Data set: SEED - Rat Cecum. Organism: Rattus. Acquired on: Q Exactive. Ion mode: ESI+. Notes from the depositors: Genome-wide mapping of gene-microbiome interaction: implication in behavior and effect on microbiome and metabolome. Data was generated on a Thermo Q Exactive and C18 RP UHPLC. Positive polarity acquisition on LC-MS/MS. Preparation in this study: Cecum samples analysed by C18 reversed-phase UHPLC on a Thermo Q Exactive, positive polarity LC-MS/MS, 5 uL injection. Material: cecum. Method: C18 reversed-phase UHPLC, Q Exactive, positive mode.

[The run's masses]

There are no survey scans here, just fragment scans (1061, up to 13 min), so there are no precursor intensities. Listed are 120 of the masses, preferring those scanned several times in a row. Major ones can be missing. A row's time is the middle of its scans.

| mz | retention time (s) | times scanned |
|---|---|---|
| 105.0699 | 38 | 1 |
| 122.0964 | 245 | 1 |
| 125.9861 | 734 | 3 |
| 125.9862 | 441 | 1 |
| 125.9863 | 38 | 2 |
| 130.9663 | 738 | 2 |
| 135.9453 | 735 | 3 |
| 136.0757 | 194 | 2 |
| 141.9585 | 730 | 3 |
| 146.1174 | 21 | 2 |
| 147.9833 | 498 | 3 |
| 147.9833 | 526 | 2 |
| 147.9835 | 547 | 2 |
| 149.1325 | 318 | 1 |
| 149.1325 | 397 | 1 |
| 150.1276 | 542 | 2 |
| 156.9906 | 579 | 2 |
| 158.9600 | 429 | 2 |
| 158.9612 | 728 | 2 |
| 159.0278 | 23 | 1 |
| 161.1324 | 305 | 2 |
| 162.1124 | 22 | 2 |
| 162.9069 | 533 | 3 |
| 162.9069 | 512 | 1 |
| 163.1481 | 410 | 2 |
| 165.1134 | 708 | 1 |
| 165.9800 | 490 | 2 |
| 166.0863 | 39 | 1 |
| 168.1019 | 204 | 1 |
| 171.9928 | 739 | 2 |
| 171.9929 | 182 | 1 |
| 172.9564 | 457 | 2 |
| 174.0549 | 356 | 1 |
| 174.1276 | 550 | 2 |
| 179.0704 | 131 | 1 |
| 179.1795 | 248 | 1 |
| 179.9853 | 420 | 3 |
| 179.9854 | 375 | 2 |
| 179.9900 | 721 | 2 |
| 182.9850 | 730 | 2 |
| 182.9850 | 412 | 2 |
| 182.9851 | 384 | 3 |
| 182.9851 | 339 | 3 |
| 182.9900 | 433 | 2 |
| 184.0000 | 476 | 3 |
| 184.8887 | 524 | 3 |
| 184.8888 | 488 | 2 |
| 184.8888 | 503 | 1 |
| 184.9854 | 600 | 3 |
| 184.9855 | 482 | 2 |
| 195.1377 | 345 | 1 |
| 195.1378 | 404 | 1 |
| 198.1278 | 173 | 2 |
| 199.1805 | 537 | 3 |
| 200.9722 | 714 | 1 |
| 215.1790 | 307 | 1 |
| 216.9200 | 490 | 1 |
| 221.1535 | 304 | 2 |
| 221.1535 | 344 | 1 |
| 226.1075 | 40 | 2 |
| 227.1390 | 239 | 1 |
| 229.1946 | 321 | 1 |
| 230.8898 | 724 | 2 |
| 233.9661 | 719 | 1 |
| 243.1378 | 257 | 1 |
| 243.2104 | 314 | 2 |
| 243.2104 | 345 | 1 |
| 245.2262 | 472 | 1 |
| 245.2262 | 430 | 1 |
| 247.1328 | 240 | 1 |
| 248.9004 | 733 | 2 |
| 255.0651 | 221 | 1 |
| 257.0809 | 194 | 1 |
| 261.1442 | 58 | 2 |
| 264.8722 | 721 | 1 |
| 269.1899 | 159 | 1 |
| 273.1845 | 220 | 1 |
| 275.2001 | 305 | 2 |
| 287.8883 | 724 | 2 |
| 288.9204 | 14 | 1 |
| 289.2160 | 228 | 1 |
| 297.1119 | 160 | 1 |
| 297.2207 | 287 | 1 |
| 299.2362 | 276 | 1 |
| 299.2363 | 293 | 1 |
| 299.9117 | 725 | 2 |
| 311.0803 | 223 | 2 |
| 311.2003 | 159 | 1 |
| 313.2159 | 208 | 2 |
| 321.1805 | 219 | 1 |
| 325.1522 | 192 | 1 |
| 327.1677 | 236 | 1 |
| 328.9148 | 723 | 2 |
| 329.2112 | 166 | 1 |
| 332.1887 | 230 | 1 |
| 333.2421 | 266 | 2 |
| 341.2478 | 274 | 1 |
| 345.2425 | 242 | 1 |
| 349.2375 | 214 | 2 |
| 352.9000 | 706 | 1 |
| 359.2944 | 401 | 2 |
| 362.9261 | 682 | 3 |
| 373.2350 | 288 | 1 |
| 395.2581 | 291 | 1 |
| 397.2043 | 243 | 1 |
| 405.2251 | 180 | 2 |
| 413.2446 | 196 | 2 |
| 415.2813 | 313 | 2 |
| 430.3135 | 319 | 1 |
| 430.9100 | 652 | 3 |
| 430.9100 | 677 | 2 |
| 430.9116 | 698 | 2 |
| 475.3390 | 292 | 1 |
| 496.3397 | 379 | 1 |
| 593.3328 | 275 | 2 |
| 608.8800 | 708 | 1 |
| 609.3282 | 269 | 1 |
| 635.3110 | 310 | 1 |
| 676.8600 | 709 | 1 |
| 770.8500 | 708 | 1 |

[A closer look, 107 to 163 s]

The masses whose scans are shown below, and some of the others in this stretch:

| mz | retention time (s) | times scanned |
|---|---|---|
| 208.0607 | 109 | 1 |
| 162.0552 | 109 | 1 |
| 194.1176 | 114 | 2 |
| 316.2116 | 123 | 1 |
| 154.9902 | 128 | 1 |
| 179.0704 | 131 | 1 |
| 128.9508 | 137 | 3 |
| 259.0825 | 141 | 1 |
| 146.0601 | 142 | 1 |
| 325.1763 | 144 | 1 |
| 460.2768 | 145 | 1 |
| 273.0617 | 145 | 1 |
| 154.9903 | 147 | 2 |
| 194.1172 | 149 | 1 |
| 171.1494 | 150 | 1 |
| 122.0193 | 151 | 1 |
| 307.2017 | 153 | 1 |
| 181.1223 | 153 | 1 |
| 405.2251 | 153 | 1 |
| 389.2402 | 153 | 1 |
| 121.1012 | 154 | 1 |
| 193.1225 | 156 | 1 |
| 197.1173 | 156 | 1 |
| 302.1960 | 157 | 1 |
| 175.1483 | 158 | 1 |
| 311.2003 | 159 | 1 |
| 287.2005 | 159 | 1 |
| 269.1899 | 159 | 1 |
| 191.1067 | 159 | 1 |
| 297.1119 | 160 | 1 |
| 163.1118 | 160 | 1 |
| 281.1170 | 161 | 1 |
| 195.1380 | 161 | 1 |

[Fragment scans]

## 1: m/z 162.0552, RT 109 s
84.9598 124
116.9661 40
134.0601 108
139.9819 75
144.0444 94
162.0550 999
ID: Tentative composition C9H8NO2+.

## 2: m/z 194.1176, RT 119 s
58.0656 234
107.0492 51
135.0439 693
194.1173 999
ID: Tentatively (4-carboxyphenyl)methyl-trimethylazanium, C[N+](C)(C)Cc1ccc(C(=O)O)cc1 (C11H16NO2, [M]+). (p = 0.58).
Assigned peaks:
- 58.0656 C3H8N+
- 107.0492 C7H7O+ (C4H9NO lost)
- 135.0439 C8H7O2+ (C3H9N lost)
- 194.1173 C11H16NO2+ (precursor)
Possible structures for C11H16NO2 [M]+ (probability):
- (4-carboxyphenyl)methyl-trimethylazanium, C[N+](C)(C)Cc1ccc(C(=O)O)cc1, p=58%
- (3-carboxyphenyl)methyl-trimethylazanium, C[N+](C)(C)Cc1cccc(C(=O)O)c1, p=6%
- something else, p=36%

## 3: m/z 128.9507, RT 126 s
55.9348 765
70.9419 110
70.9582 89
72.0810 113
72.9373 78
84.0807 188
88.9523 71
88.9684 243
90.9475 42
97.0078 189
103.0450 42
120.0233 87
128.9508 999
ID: Likely inorganic or metal-containing ion. (p = 0.80)

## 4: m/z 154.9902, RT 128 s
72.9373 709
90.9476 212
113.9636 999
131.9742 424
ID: Likely inorganic or metal-containing ion. (p = 0.80)

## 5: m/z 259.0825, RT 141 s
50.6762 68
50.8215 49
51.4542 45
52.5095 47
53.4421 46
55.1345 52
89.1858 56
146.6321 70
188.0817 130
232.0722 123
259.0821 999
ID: Ion formula C12H11N4O3+; adduct and structure open. This scan alone may not settle the call.

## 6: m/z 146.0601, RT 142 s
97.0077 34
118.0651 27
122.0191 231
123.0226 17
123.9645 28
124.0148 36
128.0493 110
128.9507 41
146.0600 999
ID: Ion formula C9H8NO+; adduct and structure open.

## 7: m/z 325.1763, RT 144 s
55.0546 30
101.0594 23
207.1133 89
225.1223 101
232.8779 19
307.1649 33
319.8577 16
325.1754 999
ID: Tentative composition C16H25N2O5+. (p = 0.80).
Assigned peaks:
- 55.0546 C4H7+
- 101.0594 C5H9O2+
- 207.1133 C11H15N2O2+
- 225.1223 C11H17N2O3+
- 307.1649 C16H23N2O4+ (H2O lost)
- 325.1754 C16H25N2O5+ (precursor)

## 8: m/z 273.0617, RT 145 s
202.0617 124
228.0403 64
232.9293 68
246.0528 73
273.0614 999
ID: Tentative composition C12H9N4O4+. This scan alone may not settle the call. (p = 0.73).
Assigned peaks:
- 202.0617 C10H8N3O2+ (C2HNO2 lost)
- 228.0403 C11H6N3O3+ (CH3NO lost)
- 273.0614 C12H9N4O4+ (precursor)
Possible structures for C12H8N4O4 [M+H]+ (probability):
- 5-methyl-[1,3]benzodioxolo[5,6-g]pteridine-7,9-dione, Cn1c2nc(=O)[nH]c(=O)c-2nc2cc3c(cc21)OCO3, p=10%
- something else, p=90%

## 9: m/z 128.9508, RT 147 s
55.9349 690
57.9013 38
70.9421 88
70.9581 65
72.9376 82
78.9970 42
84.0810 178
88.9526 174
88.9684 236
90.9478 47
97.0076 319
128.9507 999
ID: Likely inorganic or metal-containing ion. (p = 0.80)

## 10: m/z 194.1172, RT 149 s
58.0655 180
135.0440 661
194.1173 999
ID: C11H16NO2+; most likely C11H16NO2 as [M]+. No structure assigned. (p = 0.79).
Assigned peaks:
- 58.0655 C3H8N+
- 135.0440 C8H7O2+ (C3H9N lost)
- 194.1173 C11H16NO2+ (precursor)
Possible structures for C11H16NO2 [M]+ (probability):
- (4-carboxyphenyl)methyl-trimethylazanium, C[N+](C)(C)Cc1ccc(C(=O)O)cc1, p=48%
- (3-carboxyphenyl)methyl-trimethylazanium, C[N+](C)(C)Cc1cccc(C(=O)O)c1, p=3%
- something else, p=49%

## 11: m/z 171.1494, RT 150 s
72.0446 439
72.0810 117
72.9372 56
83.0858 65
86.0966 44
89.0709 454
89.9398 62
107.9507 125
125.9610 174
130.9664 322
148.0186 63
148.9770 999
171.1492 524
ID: Tentative composition C9H19N2O+.

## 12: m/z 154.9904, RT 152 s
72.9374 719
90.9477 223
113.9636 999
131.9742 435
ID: Likely inorganic or metal-containing ion. (p = 0.80)

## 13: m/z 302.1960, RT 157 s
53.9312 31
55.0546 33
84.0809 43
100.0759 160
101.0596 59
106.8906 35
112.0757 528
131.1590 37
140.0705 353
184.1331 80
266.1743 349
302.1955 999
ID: C15H28NO5+; most likely C15H27NO5 as [M+H]+. No structure assigned. (p = 0.92).
Assigned peaks:
- 55.0546 C4H7+
- 84.0809 C5H10N+
- 100.0759 C5H10NO+
- 101.0596 C5H9O2+
- 112.0757 C6H10NO+
- 140.0705 C7H10NO2+
- 184.1331 C10H18NO2+
- 266.1743 C15H24NO3+ (2 H2O lost)
- 302.1955 C15H28NO5+ (precursor)

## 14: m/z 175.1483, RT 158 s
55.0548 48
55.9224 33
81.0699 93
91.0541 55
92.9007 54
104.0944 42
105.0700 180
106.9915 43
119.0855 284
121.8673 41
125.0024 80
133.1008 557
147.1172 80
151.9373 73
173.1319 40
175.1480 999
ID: Ion formula C13H19+; adduct and structure open. (p = 1.00).
Assigned peaks:
- 55.0548 C4H7+
- 81.0699 C6H9+ (C7H10 lost)
- 91.0541 C7H7+ (C6H12 lost)
- 105.0700 C8H9+ (C5H10 lost)
- 119.0855 C9H11+ (C4H8 lost)
- 133.1008 C10H13+ (C3H6 lost)
- 147.1172 C11H15+ (C2H4 lost)
- 175.1480 C13H19+ (precursor)
Possible structures for C13H20O [M+H-H2O]+ (probability):
- 2,5,5-trimethyl-1,3,6,7-tetrahydronaphthalen-2-ol, CC1(O)CC=C2C(=CCCC2(C)C)C1, p=12%
- CC1=CC2=CC(O)CC(C)(C)C2CC1 (in silico), p=3%
- something else, p=85%

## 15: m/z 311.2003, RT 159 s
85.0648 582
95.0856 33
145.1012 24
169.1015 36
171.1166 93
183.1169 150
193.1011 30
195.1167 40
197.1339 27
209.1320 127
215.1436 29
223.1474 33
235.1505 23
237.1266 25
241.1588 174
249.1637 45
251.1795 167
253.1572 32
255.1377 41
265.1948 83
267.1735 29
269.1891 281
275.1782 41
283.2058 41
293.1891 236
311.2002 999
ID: Ion formula C21H27O2+; adduct and structure open. (p = 0.99).
Assigned peaks:
- 85.0648 C5H9O+
- 95.0856 C7H11+
- 145.1012 C11H13+
- 169.1015 C13H13+
- 171.1166 C13H15+
- 183.1169 C14H15+
- 193.1011 C15H13+
- 195.1167 C15H15+
- 209.1320 C16H17+
- 215.1436 C15H19O+ (C6H8O lost)
- 223.1474 C17H19+ (C4H8O2 lost)
- 237.1266 C17H17O+ (C4H10O lost)
- 241.1588 C17H21O+ (C4H6O lost)
- 249.1637 C19H21+ (C2H6O2 lost)
- 251.1795 C19H23+ (C2H4O2 lost)
- 255.1377 C17H19O2+ (C4H8 lost)
- 265.1948 C20H25+ (CH2O2 lost)
- 267.1735 C19H23O+ (C2H4O lost)
- 269.1891 C19H25O+ (C2H2O lost)
- 275.1782 C21H23+ (2 H2O lost)
- 283.2058 C20H27O+ (CO lost)
- 293.1891 C21H25O+ (H2O lost)
- 311.2002 C21H27O2+ (precursor)

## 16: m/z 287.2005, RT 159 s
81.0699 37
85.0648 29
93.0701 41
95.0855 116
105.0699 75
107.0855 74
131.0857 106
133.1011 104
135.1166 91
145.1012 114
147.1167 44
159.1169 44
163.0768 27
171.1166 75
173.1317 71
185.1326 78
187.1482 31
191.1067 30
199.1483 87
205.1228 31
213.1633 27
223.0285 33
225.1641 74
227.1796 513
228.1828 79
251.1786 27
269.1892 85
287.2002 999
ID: Ion formula C19H27O2+; adduct and structure open. (p = 0.99).
Assigned peaks:
- 81.0699 C6H9+
- 85.0648 C5H9O+
- 93.0701 C7H9+
- 95.0855 C7H11+
- 105.0699 C8H9+
- 107.0855 C8H11+
- 131.0857 C10H11+
- 133.1011 C10H13+
- 135.1166 C10H15+
- 145.1012 C11H13+
- 147.1167 C11H15+
- 159.1169 C12H15+
- 171.1166 C13H15+
- 173.1317 C13H17+
- 185.1326 C14H17+
- 187.1482 C14H19+
- 191.1067 C12H15O2+ (C7H12 lost)
- 199.1483 C15H19+ (C4H8O2 lost)
- 205.1228 C13H17O2+ (C6H10 lost)
- 213.1633 C16H21+ (C3H6O2 lost)
- 225.1641 C17H21+ (C2H6O2 lost)
- 227.1796 C17H23+ (C2H4O2 lost)
- 251.1786 C19H23+ (2 H2O lost)
- 269.1892 C19H25O+ (H2O lost)
- 287.2002 C19H27O2+ (precursor)

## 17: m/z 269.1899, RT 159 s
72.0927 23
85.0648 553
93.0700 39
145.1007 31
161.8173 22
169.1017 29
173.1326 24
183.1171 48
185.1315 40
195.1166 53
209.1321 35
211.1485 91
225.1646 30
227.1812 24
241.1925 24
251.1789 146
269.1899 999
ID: Ion formula C19H25O+; adduct and structure open. (p = 1.00).
Assigned peaks:
- 85.0648 C5H9O+
- 93.0700 C7H9+
- 145.1007 C11H13+
- 169.1017 C13H13+
- 173.1326 C13H17+ (C6H8O lost)
- 183.1171 C14H15+ (C5H10O lost)
- 185.1315 C14H17+ (C5H8O lost)
- 195.1166 C15H15+ (C4H10O lost)
- 209.1321 C16H17+ (C3H8O lost)
- 211.1485 C16H19+ (C3H6O lost)
- 225.1646 C17H21+ (C2H4O lost)
- 251.1789 C19H23+ (H2O lost)
- 269.1899 C19H25O+ (precursor)

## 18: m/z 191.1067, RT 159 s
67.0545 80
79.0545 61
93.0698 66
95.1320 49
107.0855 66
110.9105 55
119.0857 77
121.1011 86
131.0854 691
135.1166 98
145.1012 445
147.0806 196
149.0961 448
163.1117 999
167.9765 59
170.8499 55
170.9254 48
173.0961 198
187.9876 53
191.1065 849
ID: Ion formula C12H15O2+; adduct and structure open. (p = 1.00).
Assigned peaks:
- 67.0545 C5H7+
- 79.0545 C6H7+
- 93.0698 C7H9+ (C5H6O2 lost)
- 107.0855 C8H11+ (C4H4O2 lost)
- 119.0857 C9H11+ (C3H4O2 lost)
- 121.1011 C9H13+ (C3H2O2 lost)
- 131.0854 C10H11+ (C2H4O2 lost)
- 135.1166 C10H15+ (C2O2 lost)
- 145.1012 C11H13+ (CH2O2 lost)
- 147.0806 C10H11O+ (C2H4O lost)
- 149.0961 C10H13O+ (C2H2O lost)
- 163.1117 C11H15O+ (CO lost)
- 173.0961 C12H13O+ (H2O lost)
- 191.1065 C12H15O2+ (precursor)

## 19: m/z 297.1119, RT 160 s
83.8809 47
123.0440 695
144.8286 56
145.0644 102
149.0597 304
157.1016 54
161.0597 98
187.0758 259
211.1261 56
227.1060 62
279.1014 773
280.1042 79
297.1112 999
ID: Ion formula C18H17O4+; adduct and structure open. (p = 1.00).
Assigned peaks:
- 123.0440 C7H7O2+
- 145.0644 C10H9O+
- 149.0597 C9H9O2+
- 157.1016 C12H13+
- 161.0597 C10H9O2+
- 187.0758 C12H11O2+
- 227.1060 C15H15O2+ (C3H2O2 lost)
- 279.1014 C18H15O3+ (H2O lost)
- 297.1112 C18H17O4+ (precursor)

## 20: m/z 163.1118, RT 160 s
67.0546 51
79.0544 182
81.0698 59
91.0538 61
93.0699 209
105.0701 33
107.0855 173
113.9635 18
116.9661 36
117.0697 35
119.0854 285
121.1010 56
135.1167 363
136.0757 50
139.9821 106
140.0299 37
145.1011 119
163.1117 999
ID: Ion formula C11H15O+; adduct and structure open. (p = 1.00).
Assigned peaks:
- 67.0546 C5H7+ (C6H8O lost)
- 79.0544 C6H7+ (C5H8O lost)
- 81.0698 C6H9+ (C5H6O lost)
- 91.0538 C7H7+ (C4H8O lost)
- 93.0699 C7H9+ (C4H6O lost)
- 105.0701 C8H9+ (C3H6O lost)
- 107.0855 C8H11+ (C3H4O lost)
- 117.0697 C9H9+ (C2H6O lost)
- 119.0854 C9H11+ (C2H4O lost)
- 121.1010 C9H13+ (C2H2O lost)
- 135.1167 C10H15+ (CO lost)
- 145.1011 C11H13+ (H2O lost)
- 163.1117 C11H15O+ (precursor)

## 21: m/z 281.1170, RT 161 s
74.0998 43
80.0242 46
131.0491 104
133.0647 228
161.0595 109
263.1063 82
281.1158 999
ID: Ion formula C18H17O3+; adduct and structure open. (p = 1.00).
Assigned peaks:
- 131.0491 C9H7O+
- 133.0647 C9H9O+
- 161.0595 C10H9O2+
- 263.1063 C18H15O2+ (H2O lost)
- 281.1158 C18H17O3+ (precursor)

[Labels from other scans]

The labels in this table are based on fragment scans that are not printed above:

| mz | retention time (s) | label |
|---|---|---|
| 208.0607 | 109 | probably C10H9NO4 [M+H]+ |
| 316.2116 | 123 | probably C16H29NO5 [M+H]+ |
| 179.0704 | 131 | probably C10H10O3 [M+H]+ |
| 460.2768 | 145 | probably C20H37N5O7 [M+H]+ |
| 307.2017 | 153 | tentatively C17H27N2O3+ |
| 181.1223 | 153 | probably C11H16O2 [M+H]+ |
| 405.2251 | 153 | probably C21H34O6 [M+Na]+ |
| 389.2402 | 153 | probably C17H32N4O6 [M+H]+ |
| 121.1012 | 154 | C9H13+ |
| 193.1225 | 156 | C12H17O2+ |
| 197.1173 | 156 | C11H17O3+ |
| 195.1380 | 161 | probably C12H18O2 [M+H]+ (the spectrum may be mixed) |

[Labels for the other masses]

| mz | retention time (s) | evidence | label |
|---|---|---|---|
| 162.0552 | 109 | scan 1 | tentatively C9H8NO2+ |
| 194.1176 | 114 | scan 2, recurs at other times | tentatively (4-carboxyphenyl)methyl-trimethylazanium, C11H16NO2 [M]+, usually a lab contaminant (perhaps background, or a peak's tail) |
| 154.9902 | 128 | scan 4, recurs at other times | probably an inorganic or metal-containing ion (perhaps background, or a peak's tail) |
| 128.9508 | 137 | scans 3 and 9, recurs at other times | probably an inorganic or metal-containing ion (perhaps background, or a peak's tail) |
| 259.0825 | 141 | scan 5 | probably C12H11N4O3+ |
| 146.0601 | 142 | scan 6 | probably C9H8NO+ |
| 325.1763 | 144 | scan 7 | tentatively C16H25N2O5+ |
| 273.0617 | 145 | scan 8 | tentatively C12H9N4O4+ |
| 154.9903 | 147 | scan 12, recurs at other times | probably an inorganic or metal-containing ion (perhaps background, or a peak's tail) |
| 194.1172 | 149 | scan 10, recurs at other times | probably C11H16NO2 [M]+ (perhaps background, or a peak's tail) |
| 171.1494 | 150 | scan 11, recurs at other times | tentatively C9H19N2O+ (perhaps background, or a peak's tail) |
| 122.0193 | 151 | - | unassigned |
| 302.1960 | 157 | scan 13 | probably C15H27NO5 [M+H]+ |
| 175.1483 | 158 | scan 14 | C13H19+ |
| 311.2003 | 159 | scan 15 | C21H27O2+ |
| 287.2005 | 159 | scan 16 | C19H27O2+ |
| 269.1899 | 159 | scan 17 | C19H25O+ |
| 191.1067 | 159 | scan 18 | C12H15O2+ |
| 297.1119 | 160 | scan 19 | C18H17O4+ |
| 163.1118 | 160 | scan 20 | C11H15O+ |
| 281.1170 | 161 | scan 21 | C18H17O3+ |